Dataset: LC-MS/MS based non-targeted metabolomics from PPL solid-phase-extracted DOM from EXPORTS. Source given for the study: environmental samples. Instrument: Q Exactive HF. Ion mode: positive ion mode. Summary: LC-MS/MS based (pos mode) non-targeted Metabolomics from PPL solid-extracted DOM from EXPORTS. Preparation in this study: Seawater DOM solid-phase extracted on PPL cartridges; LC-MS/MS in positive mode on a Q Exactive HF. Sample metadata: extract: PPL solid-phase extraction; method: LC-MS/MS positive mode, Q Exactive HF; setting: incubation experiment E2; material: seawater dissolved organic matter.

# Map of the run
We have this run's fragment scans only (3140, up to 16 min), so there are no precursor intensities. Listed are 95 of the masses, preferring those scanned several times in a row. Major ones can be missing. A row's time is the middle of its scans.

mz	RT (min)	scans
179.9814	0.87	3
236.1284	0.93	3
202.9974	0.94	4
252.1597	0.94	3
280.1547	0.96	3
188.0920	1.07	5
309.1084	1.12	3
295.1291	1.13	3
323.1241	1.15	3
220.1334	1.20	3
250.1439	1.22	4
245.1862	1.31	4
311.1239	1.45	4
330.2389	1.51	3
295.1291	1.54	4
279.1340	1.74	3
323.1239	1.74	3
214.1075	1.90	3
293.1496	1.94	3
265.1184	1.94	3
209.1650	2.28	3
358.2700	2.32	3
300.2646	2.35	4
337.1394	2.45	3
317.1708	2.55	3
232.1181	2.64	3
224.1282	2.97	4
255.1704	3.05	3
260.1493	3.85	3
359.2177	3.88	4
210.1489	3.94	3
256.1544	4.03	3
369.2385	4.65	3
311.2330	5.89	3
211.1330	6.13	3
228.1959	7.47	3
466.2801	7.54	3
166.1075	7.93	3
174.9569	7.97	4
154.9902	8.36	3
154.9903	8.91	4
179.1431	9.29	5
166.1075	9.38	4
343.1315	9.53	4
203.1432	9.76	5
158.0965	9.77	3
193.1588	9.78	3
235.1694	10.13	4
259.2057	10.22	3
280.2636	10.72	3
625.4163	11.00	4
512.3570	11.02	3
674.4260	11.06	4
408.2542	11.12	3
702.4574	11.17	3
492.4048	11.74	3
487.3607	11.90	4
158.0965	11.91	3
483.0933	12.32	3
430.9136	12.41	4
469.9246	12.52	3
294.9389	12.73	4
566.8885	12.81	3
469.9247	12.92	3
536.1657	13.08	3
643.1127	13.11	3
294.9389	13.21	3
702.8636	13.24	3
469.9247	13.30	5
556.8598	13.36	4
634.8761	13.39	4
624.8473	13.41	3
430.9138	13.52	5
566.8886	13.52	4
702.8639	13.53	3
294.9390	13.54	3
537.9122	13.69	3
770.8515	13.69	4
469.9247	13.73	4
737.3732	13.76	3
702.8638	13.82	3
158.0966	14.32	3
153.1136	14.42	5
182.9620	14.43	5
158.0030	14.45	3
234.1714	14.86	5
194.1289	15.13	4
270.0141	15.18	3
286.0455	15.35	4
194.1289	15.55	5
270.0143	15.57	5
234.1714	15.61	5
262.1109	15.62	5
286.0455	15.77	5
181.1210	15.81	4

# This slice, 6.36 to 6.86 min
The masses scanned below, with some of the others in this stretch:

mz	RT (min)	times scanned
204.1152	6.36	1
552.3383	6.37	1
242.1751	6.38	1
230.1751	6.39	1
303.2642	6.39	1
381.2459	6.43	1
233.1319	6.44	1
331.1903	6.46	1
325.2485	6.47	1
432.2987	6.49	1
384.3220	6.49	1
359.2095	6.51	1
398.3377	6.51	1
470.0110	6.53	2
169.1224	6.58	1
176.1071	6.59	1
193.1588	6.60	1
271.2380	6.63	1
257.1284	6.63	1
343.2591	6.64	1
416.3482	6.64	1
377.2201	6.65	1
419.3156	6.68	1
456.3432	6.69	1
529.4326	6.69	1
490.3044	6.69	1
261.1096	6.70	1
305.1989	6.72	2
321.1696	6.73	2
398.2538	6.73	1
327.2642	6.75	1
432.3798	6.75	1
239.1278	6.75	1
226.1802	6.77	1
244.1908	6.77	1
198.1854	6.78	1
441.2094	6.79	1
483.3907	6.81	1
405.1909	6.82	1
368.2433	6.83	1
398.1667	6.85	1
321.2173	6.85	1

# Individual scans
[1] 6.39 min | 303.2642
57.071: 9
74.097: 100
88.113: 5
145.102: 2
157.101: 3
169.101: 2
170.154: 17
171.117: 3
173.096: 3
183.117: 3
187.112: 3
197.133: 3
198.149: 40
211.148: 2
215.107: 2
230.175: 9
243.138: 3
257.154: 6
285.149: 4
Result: The ion is C16H35N2O3+. Another ion of the same compound would help confirm this.
Peak formulas, by exact mass: 57.071 C4H9+ | 74.097 C4H12N+ | 88.113 C5H14N+ | 170.154 C10H20NO+ | 230.175 C12H24NO3+ loss of C4H11N

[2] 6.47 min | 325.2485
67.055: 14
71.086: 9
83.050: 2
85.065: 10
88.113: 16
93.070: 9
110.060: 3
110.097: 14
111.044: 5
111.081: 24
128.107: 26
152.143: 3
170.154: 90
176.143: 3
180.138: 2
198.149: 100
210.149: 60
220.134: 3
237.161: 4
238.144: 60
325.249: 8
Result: The ion is C18H33N2O3+.
Peak formulas, by exact mass: 67.055 C5H7+ | 71.086 C5H11+ | 85.065 C5H9O+ | 88.113 C5H14N+ | 93.070 C7H9+ | 110.097 C7H12N+ | 111.044 C6H7O2+ | 111.081 C7H11O+ | 128.107 C7H14NO+ | 170.154 C10H20NO+ | 198.149 C11H20NO2+ | 210.149 C12H20NO2+ | 238.144 C13H20NO3+ loss of C5H13N | 325.249 precursor

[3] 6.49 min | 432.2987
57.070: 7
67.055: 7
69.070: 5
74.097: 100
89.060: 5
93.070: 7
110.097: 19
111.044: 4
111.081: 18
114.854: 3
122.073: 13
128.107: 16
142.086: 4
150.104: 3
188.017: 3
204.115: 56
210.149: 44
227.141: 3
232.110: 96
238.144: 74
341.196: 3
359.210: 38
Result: Small ions: 111.081 C7H11O+, 110.097 C7H12N+, 93.070 C7H9+, 74.097 C4H12N+, 69.070 C5H9+, 67.055 C5H7+, 57.070 C4H9+. No formula scored well. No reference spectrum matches.

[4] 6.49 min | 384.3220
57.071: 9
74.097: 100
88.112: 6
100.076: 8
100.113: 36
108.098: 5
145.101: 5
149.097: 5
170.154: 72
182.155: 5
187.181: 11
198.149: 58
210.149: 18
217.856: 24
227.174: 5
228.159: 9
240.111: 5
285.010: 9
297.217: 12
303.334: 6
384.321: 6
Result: C21H42N3O3+; most likely C21H41N3O3 as [M+H]+. No structure assigned. A better scan would help confirm this.
Peak formulas, by exact mass: 57.071 C4H9+ | 74.097 C4H12N+ | 88.112 C5H14N+ | 100.076 C5H10NO+ | 100.113 C6H14N+ | 145.101 C11H13+ | 149.097 C10H13O+ | 170.154 C10H20NO+ | 182.155 C11H20NO+ | 187.181 C10H23N2O+ | 198.149 C11H20NO2+ | 210.149 C12H20NO2+ | 228.159 C12H22NO3+ | 384.321 precursor

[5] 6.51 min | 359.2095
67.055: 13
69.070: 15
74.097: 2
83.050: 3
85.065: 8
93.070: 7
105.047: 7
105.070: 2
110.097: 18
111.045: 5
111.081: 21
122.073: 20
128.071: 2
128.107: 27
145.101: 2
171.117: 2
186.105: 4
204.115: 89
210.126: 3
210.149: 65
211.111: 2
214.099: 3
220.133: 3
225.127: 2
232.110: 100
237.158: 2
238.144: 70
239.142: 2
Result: Small ions: 128.107 C7H14NO+, 111.081 C7H11O+, 111.045 C6H7O2+, 110.097 C7H12N+, 93.070 C7H9+, 85.065 C5H9O+, 69.070 C5H9+, 67.055 C5H7+. No formula scored well. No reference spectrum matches.

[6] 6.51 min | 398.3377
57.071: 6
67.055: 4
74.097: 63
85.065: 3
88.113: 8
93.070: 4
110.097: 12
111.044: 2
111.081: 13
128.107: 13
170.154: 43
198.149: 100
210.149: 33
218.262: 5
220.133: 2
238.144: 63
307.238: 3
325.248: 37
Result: Small ions: 170.154 C10H20NO+, 128.107 C7H14NO+, 111.081 C7H11O+, 110.097 C7H12N+, 88.113 C5H14N+, 74.097 C4H12N+. No formula scored well. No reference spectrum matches.

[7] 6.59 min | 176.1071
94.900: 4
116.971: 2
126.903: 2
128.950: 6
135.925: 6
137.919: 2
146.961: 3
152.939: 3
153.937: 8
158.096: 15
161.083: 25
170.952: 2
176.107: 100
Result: C11H14NO+; most likely C11H13NO as [M+H]+. No structure assigned.
Possible structures for C11H13NO [M+H]+ (probability): 0.24 P-Dimethylaminocinnamaldehyde, CN(C)c1ccc(C=CC=O)cc1 | 0.04 2,4,7-trimethyl-1H-indol-6-ol, Cc1cc2c(C)cc(O)c(C)c2[nH]1 | 0.72 not listed
Peak formulas, by exact mass: 158.096 C11H12N+ loss of H2O | 161.083 C10H11NO+• | 176.107 precursor

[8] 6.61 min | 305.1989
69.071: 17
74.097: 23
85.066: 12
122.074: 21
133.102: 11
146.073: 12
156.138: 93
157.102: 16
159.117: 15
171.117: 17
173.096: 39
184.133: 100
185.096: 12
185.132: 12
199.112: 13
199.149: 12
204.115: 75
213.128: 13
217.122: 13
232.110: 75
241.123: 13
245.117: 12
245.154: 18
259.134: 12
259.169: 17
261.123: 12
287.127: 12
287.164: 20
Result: Small ions: 171.117 C13H15+, 159.117 C12H15+, 157.102 C12H13+, 156.138 C9H18NO+, 133.102 C10H13+, 74.097 C4H12N+, 69.071 C5H9+. No formula scored well. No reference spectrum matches.

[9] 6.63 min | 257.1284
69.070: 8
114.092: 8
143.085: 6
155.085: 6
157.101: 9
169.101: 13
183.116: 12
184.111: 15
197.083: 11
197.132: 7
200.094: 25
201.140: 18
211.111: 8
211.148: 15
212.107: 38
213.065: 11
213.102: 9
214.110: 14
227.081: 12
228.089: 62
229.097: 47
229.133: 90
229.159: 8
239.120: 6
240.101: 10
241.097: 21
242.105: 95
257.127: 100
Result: Neutral losses: CO to 229.133, C2H4 to 229.097, CH3NO to 212.107. Small ions: 157.101 C12H13+, 69.070 C5H9+. No formula scored well. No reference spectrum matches.

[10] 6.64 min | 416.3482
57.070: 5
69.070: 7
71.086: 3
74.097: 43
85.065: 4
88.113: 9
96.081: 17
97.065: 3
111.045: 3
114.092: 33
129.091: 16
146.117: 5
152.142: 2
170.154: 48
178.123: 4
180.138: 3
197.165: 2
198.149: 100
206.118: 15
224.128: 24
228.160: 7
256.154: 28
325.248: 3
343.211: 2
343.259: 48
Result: Candidate ion formulas, none certain: C22H46N3O4+ 0.58. Assuming C22H46N3O4+: assigned ions: 343.259 C18H35N2O4+, 228.160 C12H22NO3+, 224.128 C12H18NO3+, 206.118 C12H16NO2+, 198.149 C11H20NO2+, 178.123 C11H16NO+, 170.154 C10H20NO+, 146.117 C7H16NO2+, 129.091 C7H13O2+, 114.092 C6H12NO+, 96.081 C6H10N+, 88.113 C5H14N+, 74.097 C4H12N+, 69.070 C5H9+, 57.070 C4H9+. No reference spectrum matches.

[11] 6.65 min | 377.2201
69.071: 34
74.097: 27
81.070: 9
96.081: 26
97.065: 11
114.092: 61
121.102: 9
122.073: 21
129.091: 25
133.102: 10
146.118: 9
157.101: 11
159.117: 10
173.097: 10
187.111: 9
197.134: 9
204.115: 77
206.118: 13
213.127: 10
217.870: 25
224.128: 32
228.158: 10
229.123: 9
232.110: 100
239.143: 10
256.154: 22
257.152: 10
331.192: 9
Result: Small ions: 159.117 C12H15+, 146.118 C7H16NO2+, 133.102 C10H13+, 129.091 C7H13O2+, 121.102 C9H13+, 114.092 C6H12NO+, 97.065 C6H9O+, 96.081 C6H10N+, 81.070 C6H9+, 74.097 C4H12N+, 69.071 C5H9+. Candidate ion formulas, none certain: C17H34N2O5P+ 0.22. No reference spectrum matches.

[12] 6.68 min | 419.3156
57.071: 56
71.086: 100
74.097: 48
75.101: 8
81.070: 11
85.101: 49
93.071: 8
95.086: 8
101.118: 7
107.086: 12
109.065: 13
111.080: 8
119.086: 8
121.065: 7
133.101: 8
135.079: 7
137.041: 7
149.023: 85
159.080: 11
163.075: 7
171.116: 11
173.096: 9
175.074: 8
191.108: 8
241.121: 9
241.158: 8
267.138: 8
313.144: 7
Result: Tentatively Diisononyl phthalate, CC(C)CCCCCCOC(=O)c1ccccc1C(=O)OCCCCCCC(C)C or a related isomer (C26H42O4, [M+H]+).
Peak formulas, by exact mass: 57.071 C4H9+ | 71.086 C5H11+ | 81.070 C6H9+ | 85.101 C6H13+ | 93.071 C7H9+ | 95.086 C7H11+ | 107.086 C8H11+ | 109.065 C7H9O+ | 111.080 C7H11O+ | 119.086 C9H11+ | 121.065 C8H9O+ | 133.101 C10H13+ | 149.023 C8H5O3+ | 159.080 C11H11O+ | 163.075 C10H11O2+ | 173.096 C12H13O+ | 191.108 C12H15O2+

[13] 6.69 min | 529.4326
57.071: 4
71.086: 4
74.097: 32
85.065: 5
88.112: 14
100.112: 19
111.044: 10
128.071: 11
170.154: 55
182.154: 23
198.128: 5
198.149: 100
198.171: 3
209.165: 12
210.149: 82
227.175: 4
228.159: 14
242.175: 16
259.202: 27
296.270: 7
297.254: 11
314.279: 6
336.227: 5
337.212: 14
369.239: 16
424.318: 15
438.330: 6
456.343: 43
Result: Small ions: 128.071 C6H10NO2+, 111.044 C6H7O2+, 100.112 C6H14N+, 88.112 C5H14N+, 74.097 C4H12N+. No formula scored well. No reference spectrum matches.

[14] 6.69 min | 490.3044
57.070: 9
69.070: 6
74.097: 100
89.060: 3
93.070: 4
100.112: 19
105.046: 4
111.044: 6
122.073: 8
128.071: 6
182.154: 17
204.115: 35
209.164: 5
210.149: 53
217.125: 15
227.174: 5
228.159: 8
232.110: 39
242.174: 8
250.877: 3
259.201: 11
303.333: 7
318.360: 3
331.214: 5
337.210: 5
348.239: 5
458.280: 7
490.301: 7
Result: Small ions: 111.044 C6H7O2+, 100.112 C6H14N+, 74.097 C4H12N+, 69.070 C5H9+, 57.070 C4H9+. No formula scored well. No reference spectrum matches.

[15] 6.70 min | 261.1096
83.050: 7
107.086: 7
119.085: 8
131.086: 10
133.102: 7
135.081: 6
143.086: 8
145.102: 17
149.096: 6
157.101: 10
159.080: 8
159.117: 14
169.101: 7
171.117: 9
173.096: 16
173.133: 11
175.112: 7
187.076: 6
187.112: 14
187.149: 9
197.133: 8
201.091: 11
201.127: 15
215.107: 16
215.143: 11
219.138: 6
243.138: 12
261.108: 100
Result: Small ions: 159.117 C12H15+, 145.102 C11H13+, 135.081 C9H11O+, 133.102 C10H13+, 131.086 C10H11+, 107.086 C8H11+, 83.050 C5H7O+. No formula scored well. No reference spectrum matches.

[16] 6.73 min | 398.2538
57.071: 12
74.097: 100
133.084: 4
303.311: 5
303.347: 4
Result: Tentative composition C21H36NO6+.
Peak formulas, by exact mass: 57.071 C4H9+ | 74.097 C4H12N+

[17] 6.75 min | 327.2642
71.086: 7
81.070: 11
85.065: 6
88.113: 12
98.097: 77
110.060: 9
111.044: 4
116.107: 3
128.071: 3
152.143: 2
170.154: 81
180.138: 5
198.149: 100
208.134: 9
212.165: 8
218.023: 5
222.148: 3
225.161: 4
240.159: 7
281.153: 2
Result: C18H35N2O3+; most likely C18H34N2O3 as [M+H]+. No structure assigned.
Peak formulas, by exact mass: 71.086 C5H11+ | 81.070 C6H9+ | 85.065 C5H9O+ | 88.113 C5H14N+ | 98.097 C6H12N+ | 110.060 C6H8NO+ | 170.154 C10H20NO+ | 198.149 C11H20NO2+ | 212.165 C12H22NO2+

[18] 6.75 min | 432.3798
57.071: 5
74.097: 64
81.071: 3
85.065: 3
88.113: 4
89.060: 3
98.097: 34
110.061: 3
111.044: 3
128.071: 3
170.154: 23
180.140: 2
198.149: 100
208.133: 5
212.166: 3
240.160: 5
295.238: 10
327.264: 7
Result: Candidate ion formulas, none certain: C23H50N3O4+ 0.65. Assuming C23H50N3O4+: assigned ions: 208.133 C12H18NO2+, 198.149 C11H20NO2+, 170.154 C10H20NO+, 98.097 C6H12N+, 88.113 C5H14N+, 74.097 C4H12N+, 57.071 C4H9+. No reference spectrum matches.

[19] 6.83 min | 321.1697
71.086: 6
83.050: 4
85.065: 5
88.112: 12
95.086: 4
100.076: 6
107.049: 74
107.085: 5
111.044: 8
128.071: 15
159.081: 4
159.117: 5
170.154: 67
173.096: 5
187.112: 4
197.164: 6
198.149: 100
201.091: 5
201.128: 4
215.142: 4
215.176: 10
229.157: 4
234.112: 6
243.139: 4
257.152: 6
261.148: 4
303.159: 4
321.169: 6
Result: Tentative composition C18H25O5+. Some main peaks are unassigned, so the spectrum may be mixed.

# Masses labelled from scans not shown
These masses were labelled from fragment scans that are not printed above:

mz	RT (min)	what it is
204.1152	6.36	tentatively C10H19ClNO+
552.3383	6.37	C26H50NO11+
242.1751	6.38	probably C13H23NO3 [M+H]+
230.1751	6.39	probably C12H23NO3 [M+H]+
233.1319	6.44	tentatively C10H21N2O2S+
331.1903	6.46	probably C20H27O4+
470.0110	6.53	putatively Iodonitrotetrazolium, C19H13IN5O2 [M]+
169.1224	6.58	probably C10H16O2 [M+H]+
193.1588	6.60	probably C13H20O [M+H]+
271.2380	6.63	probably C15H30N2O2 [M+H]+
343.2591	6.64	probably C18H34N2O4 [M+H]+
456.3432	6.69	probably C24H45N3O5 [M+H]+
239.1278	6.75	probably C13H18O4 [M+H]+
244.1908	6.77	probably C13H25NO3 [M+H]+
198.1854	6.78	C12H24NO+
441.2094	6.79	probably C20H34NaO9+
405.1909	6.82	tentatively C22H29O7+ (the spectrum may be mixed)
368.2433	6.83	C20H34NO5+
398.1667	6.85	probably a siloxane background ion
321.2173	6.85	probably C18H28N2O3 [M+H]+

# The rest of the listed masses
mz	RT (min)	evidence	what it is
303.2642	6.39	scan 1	probably C16H35N2O3+
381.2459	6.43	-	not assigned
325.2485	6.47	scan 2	C18H33N2O3+
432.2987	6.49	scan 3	not assigned
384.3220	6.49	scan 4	probably C21H41N3O3 [M+H]+
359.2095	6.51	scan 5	not assigned
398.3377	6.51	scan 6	not assigned
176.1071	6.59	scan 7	probably C11H13NO [M+H]+
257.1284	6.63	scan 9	not assigned
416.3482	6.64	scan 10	not assigned
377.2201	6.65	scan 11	not assigned
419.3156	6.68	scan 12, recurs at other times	tentatively Diisononyl phthalate or an isomer, C26H42O4 [M+H]+, usually a lab contaminant (perhaps background, or a peak's tail)
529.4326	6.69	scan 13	not assigned
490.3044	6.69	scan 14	not assigned
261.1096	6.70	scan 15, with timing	probably [M+Na]+ of the molecule that gives 239.1278 (C13H18O4)
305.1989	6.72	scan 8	not assigned
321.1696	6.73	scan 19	tentatively C18H25O5+ (the spectrum may be mixed)
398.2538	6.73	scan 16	tentatively C21H36NO6+
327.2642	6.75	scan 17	probably C18H34N2O3 [M+H]+
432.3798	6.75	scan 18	not assigned
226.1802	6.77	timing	probably [M+H-H2O]+ of the molecule that gives 244.1908 (C13H25NO3)
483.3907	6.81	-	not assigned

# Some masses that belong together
- At 6.75 min, 2 masses probably come from one molecule, C13H18O4: 239.1278 [M+H]+ and 261.1096 [M+Na]+.
- At 6.77 min, 2 masses probably come from one molecule, C13H25NO3: 244.1908 [M+H]+ and 226.1802 [M+H-H2O]+.